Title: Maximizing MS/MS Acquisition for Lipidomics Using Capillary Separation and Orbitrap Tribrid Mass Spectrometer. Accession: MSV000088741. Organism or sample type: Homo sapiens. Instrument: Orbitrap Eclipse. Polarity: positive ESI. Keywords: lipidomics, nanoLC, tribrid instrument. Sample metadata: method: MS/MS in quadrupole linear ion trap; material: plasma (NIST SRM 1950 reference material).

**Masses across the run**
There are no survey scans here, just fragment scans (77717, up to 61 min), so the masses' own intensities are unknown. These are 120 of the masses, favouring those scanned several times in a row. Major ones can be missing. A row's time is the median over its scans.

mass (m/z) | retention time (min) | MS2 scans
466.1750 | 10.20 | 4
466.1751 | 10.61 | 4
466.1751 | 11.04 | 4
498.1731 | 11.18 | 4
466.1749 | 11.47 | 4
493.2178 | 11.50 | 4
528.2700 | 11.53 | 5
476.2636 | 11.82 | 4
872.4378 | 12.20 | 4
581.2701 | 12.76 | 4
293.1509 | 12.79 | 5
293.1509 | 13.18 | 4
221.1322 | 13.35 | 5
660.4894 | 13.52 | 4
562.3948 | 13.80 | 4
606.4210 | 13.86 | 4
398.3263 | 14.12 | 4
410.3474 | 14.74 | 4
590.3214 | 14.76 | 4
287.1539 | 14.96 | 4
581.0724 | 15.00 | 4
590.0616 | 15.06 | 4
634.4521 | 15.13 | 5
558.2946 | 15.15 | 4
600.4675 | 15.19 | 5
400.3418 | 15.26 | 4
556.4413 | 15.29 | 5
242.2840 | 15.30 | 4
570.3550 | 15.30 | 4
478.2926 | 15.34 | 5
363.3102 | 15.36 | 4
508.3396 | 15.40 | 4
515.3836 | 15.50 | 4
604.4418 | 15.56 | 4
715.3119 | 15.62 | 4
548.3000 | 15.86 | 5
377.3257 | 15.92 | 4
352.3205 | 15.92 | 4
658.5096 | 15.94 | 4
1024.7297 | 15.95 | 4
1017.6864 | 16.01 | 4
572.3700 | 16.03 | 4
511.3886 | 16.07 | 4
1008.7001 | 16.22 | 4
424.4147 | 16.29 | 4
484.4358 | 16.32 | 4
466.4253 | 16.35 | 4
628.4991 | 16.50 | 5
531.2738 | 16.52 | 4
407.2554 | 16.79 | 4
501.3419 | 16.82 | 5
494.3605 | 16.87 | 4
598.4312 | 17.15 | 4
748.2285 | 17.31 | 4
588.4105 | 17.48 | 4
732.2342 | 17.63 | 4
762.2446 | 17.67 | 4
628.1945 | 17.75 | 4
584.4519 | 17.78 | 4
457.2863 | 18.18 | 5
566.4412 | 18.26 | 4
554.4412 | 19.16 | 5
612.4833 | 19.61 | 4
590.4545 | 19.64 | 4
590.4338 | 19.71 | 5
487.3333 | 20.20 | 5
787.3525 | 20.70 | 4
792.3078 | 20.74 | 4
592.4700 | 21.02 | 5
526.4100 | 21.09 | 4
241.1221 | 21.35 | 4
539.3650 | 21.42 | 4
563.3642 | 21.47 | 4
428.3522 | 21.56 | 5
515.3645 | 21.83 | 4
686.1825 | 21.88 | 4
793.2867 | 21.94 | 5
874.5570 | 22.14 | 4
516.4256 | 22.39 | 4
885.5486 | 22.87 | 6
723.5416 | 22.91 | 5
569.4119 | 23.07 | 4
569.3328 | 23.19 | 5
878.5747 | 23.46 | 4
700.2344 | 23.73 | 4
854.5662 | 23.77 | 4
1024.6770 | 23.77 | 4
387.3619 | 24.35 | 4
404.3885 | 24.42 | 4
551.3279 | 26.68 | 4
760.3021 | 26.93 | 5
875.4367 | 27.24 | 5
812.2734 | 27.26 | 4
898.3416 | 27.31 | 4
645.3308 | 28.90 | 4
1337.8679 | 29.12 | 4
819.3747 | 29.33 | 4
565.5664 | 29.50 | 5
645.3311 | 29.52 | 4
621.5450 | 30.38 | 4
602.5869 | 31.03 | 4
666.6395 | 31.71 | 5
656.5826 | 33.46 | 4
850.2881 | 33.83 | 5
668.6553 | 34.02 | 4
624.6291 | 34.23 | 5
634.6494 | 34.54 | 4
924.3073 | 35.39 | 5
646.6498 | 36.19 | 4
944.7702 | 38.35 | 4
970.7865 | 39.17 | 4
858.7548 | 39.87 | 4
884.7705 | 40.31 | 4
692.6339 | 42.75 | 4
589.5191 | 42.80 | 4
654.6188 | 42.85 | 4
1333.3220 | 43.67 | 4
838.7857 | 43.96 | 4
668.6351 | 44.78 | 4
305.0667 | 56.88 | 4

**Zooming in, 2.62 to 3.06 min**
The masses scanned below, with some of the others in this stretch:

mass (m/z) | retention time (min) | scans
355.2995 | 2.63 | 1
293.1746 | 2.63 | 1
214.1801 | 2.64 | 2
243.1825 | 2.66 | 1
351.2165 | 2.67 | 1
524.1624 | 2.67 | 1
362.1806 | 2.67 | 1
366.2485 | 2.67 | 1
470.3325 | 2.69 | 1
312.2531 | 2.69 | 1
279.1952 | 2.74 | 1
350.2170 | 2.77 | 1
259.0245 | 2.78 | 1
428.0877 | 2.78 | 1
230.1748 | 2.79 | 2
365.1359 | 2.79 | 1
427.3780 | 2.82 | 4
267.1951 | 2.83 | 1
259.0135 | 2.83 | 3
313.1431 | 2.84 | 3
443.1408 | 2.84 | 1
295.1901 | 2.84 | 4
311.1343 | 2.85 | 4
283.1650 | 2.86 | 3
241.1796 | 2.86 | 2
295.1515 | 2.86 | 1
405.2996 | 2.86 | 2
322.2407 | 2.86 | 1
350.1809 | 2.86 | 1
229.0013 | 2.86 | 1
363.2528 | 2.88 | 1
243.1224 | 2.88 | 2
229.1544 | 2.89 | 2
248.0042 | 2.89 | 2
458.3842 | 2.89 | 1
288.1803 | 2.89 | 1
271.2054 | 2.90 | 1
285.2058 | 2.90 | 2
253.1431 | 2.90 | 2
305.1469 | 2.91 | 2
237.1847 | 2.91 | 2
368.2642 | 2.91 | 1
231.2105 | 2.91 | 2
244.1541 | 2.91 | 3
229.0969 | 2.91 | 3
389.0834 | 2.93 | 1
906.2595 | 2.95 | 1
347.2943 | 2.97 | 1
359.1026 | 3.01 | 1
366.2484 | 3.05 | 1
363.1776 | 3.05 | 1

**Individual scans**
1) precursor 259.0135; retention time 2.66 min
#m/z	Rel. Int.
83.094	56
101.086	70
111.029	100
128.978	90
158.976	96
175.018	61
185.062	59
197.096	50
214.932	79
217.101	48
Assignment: Unknown.

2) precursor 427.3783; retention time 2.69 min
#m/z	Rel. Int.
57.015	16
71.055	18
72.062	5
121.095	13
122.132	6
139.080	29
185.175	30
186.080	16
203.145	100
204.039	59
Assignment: The ion is C26H51O4+. This scan alone may not settle the call. Some main peaks are unassigned, so the spectrum may be mixed.

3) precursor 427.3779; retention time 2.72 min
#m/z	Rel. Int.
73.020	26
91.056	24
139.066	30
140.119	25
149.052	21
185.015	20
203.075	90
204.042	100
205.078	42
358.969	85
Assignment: The ion is C26H51O4+. This scan alone may not settle the call. Some main peaks are unassigned, so the spectrum may be mixed.

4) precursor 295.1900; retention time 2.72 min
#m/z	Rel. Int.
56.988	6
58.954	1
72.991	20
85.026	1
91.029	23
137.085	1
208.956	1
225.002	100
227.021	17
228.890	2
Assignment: Reads as siloxane background ion. This scan alone may not settle the call. Estimated probability 0.93.

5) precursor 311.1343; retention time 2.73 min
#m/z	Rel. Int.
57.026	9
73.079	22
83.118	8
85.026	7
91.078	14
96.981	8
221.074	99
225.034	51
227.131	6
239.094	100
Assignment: Reads as siloxane background ion. This scan alone may not settle the call. Estimated probability 0.93.

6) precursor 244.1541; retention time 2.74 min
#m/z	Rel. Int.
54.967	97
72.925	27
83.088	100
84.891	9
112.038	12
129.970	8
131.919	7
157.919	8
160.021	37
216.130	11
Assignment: Tentative composition C12H22NO4+. Some main peaks are unassigned, so the spectrum may be mixed.

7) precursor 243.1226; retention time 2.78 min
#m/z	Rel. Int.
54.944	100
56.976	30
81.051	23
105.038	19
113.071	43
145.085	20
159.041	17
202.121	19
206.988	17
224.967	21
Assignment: No annotation.

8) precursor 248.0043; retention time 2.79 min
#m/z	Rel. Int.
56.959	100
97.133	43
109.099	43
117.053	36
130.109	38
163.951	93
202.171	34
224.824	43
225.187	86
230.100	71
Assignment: No annotation.

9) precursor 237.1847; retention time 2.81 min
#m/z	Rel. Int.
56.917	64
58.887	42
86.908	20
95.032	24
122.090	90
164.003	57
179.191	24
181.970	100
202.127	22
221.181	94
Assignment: Tentative composition C15H25O2+. Some main peaks are unassigned, so the spectrum may be mixed.

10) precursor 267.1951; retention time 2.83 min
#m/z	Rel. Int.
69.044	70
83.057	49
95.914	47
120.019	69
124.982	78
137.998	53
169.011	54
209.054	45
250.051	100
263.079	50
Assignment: No confident match or formula.

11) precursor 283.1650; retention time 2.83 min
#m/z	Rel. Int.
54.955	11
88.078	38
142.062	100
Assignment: Tentative composition C14H23N2O4+. This scan alone may not settle the call. Estimated probability 0.73.
Chance of each structure for C7H11NO2 [2M+H]+: 1-morpholin-4-ylprop-2-en-1-one, C=CC(=O)N1CCOCC1 0.24 | other 0.76

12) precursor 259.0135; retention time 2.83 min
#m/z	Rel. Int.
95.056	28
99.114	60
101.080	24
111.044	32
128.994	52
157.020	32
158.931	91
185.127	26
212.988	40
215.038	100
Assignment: Not annotated.

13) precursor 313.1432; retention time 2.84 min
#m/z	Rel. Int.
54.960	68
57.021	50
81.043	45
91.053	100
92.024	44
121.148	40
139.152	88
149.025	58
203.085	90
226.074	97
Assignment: Fragment formulas: 203.085 C16H11+, 91.053 C7H7+. [M+H]+ of C19H20O4; a weak lead is Benzyl butyl phthalate, CCCCOC(=O)c1ccccc1C(=O)OCc1ccccc1 or something close to it. Some main peaks are unassigned, so the spectrum may be mixed.

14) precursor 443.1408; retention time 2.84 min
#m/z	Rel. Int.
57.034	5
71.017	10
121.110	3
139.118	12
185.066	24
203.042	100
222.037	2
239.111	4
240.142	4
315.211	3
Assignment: Tentative formulas, best first: C17H23N4O10+ 0.13.

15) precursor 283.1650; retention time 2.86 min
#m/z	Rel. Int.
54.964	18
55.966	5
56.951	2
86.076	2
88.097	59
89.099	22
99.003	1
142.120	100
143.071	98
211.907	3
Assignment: Tentative composition C14H23N2O4+. This scan alone may not settle the call. Some main peaks are unassigned, so the spectrum may be mixed.

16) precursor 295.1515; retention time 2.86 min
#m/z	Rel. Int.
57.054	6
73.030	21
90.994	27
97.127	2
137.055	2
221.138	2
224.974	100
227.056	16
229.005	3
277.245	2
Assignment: Tentative composition C14H24NaO5+. This ion alone may not settle the call. Some main peaks are unassigned, so the spectrum may be mixed.

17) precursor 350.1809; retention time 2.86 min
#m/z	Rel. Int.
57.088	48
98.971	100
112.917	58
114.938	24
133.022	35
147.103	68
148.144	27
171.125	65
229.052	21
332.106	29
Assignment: Unknown.

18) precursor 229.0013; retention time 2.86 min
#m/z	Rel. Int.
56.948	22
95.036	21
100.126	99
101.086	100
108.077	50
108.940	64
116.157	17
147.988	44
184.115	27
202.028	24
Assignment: Not annotated.

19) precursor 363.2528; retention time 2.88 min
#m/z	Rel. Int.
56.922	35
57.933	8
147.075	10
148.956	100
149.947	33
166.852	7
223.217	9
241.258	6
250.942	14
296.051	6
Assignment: Tentative composition C22H35O4+. Some main peaks are unassigned, so the spectrum may be mixed.

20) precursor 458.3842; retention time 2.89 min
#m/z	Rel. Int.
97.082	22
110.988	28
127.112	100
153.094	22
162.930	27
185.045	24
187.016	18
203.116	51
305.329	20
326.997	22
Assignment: Unknown.

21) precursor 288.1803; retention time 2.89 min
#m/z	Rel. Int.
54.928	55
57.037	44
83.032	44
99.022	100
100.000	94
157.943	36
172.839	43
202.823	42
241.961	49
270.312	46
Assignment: Tentative composition C14H26NO5+. Some main peaks are unassigned, so the spectrum may be mixed.

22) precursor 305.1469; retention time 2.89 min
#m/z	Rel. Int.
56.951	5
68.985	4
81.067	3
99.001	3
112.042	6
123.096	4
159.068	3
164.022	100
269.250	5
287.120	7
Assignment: Tentative composition C14H22N2NaO4+. This ion alone may not settle the call. Estimated probability 0.72.

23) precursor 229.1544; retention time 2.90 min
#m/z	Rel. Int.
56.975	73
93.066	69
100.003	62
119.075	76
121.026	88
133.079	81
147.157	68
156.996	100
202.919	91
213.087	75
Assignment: Tentative composition C11H21N2O3+. This scan alone may not settle the call. Some main peaks are unassigned, so the spectrum may be mixed.

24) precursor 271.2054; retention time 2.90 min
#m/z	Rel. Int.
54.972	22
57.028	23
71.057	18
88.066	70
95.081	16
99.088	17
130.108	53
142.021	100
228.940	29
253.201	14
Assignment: No annotation.

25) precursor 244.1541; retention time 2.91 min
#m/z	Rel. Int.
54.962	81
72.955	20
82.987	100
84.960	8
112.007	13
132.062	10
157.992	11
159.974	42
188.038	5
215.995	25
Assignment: The ion is C12H22NO4+. This scan alone may not settle the call. Some main peaks are unassigned, so the spectrum may be mixed.

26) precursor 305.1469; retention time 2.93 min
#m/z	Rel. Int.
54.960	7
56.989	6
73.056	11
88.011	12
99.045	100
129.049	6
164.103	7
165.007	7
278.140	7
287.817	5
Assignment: Tentative composition C14H22N2NaO4+. This ion alone may not settle the call.

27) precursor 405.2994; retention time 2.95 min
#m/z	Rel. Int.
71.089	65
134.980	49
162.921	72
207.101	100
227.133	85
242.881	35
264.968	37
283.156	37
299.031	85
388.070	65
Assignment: Tentative composition C25H41O4+. Some main peaks are unassigned, so the spectrum may be mixed.

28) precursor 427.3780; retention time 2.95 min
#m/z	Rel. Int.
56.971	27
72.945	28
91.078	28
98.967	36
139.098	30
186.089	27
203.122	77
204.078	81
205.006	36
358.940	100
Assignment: The ion is C26H51O4+. This scan alone may not settle the call. Some main peaks are unassigned, so the spectrum may be mixed.

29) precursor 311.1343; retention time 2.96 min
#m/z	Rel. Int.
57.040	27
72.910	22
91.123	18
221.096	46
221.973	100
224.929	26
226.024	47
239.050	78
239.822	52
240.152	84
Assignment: Reads as siloxane background ion. This scan alone may not settle the call. Estimated probability 0.93.

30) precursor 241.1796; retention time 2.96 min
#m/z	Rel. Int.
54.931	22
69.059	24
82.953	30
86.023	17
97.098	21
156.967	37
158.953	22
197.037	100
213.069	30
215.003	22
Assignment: No annotation.

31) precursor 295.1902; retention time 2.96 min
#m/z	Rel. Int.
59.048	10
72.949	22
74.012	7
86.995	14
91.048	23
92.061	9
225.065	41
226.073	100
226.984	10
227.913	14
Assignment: Reads as siloxane background ion. This scan alone may not settle the call. Estimated probability 0.93.

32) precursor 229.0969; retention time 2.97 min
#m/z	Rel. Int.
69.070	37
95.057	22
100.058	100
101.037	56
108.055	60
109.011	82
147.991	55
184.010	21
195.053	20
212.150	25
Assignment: Not annotated.

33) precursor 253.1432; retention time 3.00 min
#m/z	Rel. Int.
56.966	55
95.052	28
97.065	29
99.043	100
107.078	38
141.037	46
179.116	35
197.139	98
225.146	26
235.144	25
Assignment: Unassigned.

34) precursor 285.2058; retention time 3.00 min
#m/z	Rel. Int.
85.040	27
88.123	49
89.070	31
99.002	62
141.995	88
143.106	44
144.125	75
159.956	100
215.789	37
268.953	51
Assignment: Unknown.

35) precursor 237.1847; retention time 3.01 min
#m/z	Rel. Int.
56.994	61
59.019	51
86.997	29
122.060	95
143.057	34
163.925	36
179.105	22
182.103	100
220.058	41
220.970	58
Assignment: Tentative composition C15H25O2+. This scan alone may not settle the call. Some main peaks are unassigned, so the spectrum may be mixed.

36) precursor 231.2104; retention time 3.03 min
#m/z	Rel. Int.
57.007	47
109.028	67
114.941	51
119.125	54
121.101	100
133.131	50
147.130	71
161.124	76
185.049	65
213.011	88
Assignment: Unassigned.

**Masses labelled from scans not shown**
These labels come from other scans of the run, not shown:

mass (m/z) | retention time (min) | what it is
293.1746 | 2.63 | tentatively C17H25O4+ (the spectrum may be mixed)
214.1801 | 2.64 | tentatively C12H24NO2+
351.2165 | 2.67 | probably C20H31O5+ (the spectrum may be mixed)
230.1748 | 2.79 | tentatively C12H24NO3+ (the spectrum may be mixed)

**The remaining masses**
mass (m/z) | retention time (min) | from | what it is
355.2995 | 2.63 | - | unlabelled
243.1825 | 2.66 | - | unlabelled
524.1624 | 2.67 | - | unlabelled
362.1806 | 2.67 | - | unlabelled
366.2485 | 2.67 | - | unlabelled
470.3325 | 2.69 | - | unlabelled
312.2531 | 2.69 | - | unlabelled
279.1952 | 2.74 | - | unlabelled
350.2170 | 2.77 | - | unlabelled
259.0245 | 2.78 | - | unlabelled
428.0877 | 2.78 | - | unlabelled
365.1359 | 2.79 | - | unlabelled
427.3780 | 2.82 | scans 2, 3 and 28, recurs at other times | probably C26H51O4+ (the spectrum may be mixed) (perhaps background, or a peak's tail)
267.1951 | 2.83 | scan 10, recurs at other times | unlabelled (perhaps background, or a peak's tail)
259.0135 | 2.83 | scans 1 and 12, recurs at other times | unlabelled (perhaps background, or a peak's tail)
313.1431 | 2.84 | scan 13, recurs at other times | tentatively Benzyl butyl phthalate or an isomer, C19H20O4 [M+H]+ (the spectrum may be mixed), usually a lab contaminant (perhaps background, or a peak's tail)
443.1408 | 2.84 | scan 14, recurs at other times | unlabelled (perhaps background, or a peak's tail)
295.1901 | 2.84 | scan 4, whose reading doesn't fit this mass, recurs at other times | unlabelled (perhaps background, or a peak's tail)
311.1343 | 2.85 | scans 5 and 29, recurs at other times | probably a siloxane background ion (perhaps background, or a peak's tail)
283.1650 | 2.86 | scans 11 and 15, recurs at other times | tentatively C14H23N2O4+ (perhaps background, or a peak's tail)
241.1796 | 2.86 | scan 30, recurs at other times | unlabelled (perhaps background, or a peak's tail)
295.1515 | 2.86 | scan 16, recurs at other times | tentatively C14H24NaO5+ (the spectrum may be mixed) (perhaps background, or a peak's tail)
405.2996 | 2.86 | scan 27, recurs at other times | tentatively C25H41O4+ (the spectrum may be mixed) (perhaps background, or a peak's tail)
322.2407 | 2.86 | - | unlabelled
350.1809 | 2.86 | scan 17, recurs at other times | unlabelled (perhaps background, or a peak's tail)
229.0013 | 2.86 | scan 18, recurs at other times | unlabelled (perhaps background, or a peak's tail)
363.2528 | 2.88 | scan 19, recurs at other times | tentatively C22H35O4+ (the spectrum may be mixed) (perhaps background, or a peak's tail)
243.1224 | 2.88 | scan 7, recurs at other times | unlabelled (perhaps background, or a peak's tail)
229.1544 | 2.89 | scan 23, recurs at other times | tentatively C11H21N2O3+ (the spectrum may be mixed) (perhaps background, or a peak's tail)
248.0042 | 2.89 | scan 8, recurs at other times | unlabelled (perhaps background, or a peak's tail)
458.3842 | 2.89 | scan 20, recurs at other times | unlabelled (perhaps background, or a peak's tail)
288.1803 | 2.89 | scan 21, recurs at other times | tentatively C14H26NO5+ (the spectrum may be mixed) (perhaps background, or a peak's tail)
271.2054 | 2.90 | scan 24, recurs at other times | unlabelled (perhaps background, or a peak's tail)
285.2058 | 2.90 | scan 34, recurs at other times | unlabelled (perhaps background, or a peak's tail)
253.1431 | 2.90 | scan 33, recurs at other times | unlabelled (perhaps background, or a peak's tail)
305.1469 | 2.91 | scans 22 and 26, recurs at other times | tentatively C14H22N2NaO4+ (perhaps background, or a peak's tail)
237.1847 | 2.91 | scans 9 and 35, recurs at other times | tentatively C15H25O2+ (the spectrum may be mixed) (perhaps background, or a peak's tail)
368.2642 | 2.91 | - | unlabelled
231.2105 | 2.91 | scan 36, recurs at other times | unlabelled (perhaps background, or a peak's tail)
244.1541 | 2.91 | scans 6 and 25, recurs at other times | tentatively C12H22NO4+ (the spectrum may be mixed) (perhaps background, or a peak's tail)
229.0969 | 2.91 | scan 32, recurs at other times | unlabelled (perhaps background, or a peak's tail)
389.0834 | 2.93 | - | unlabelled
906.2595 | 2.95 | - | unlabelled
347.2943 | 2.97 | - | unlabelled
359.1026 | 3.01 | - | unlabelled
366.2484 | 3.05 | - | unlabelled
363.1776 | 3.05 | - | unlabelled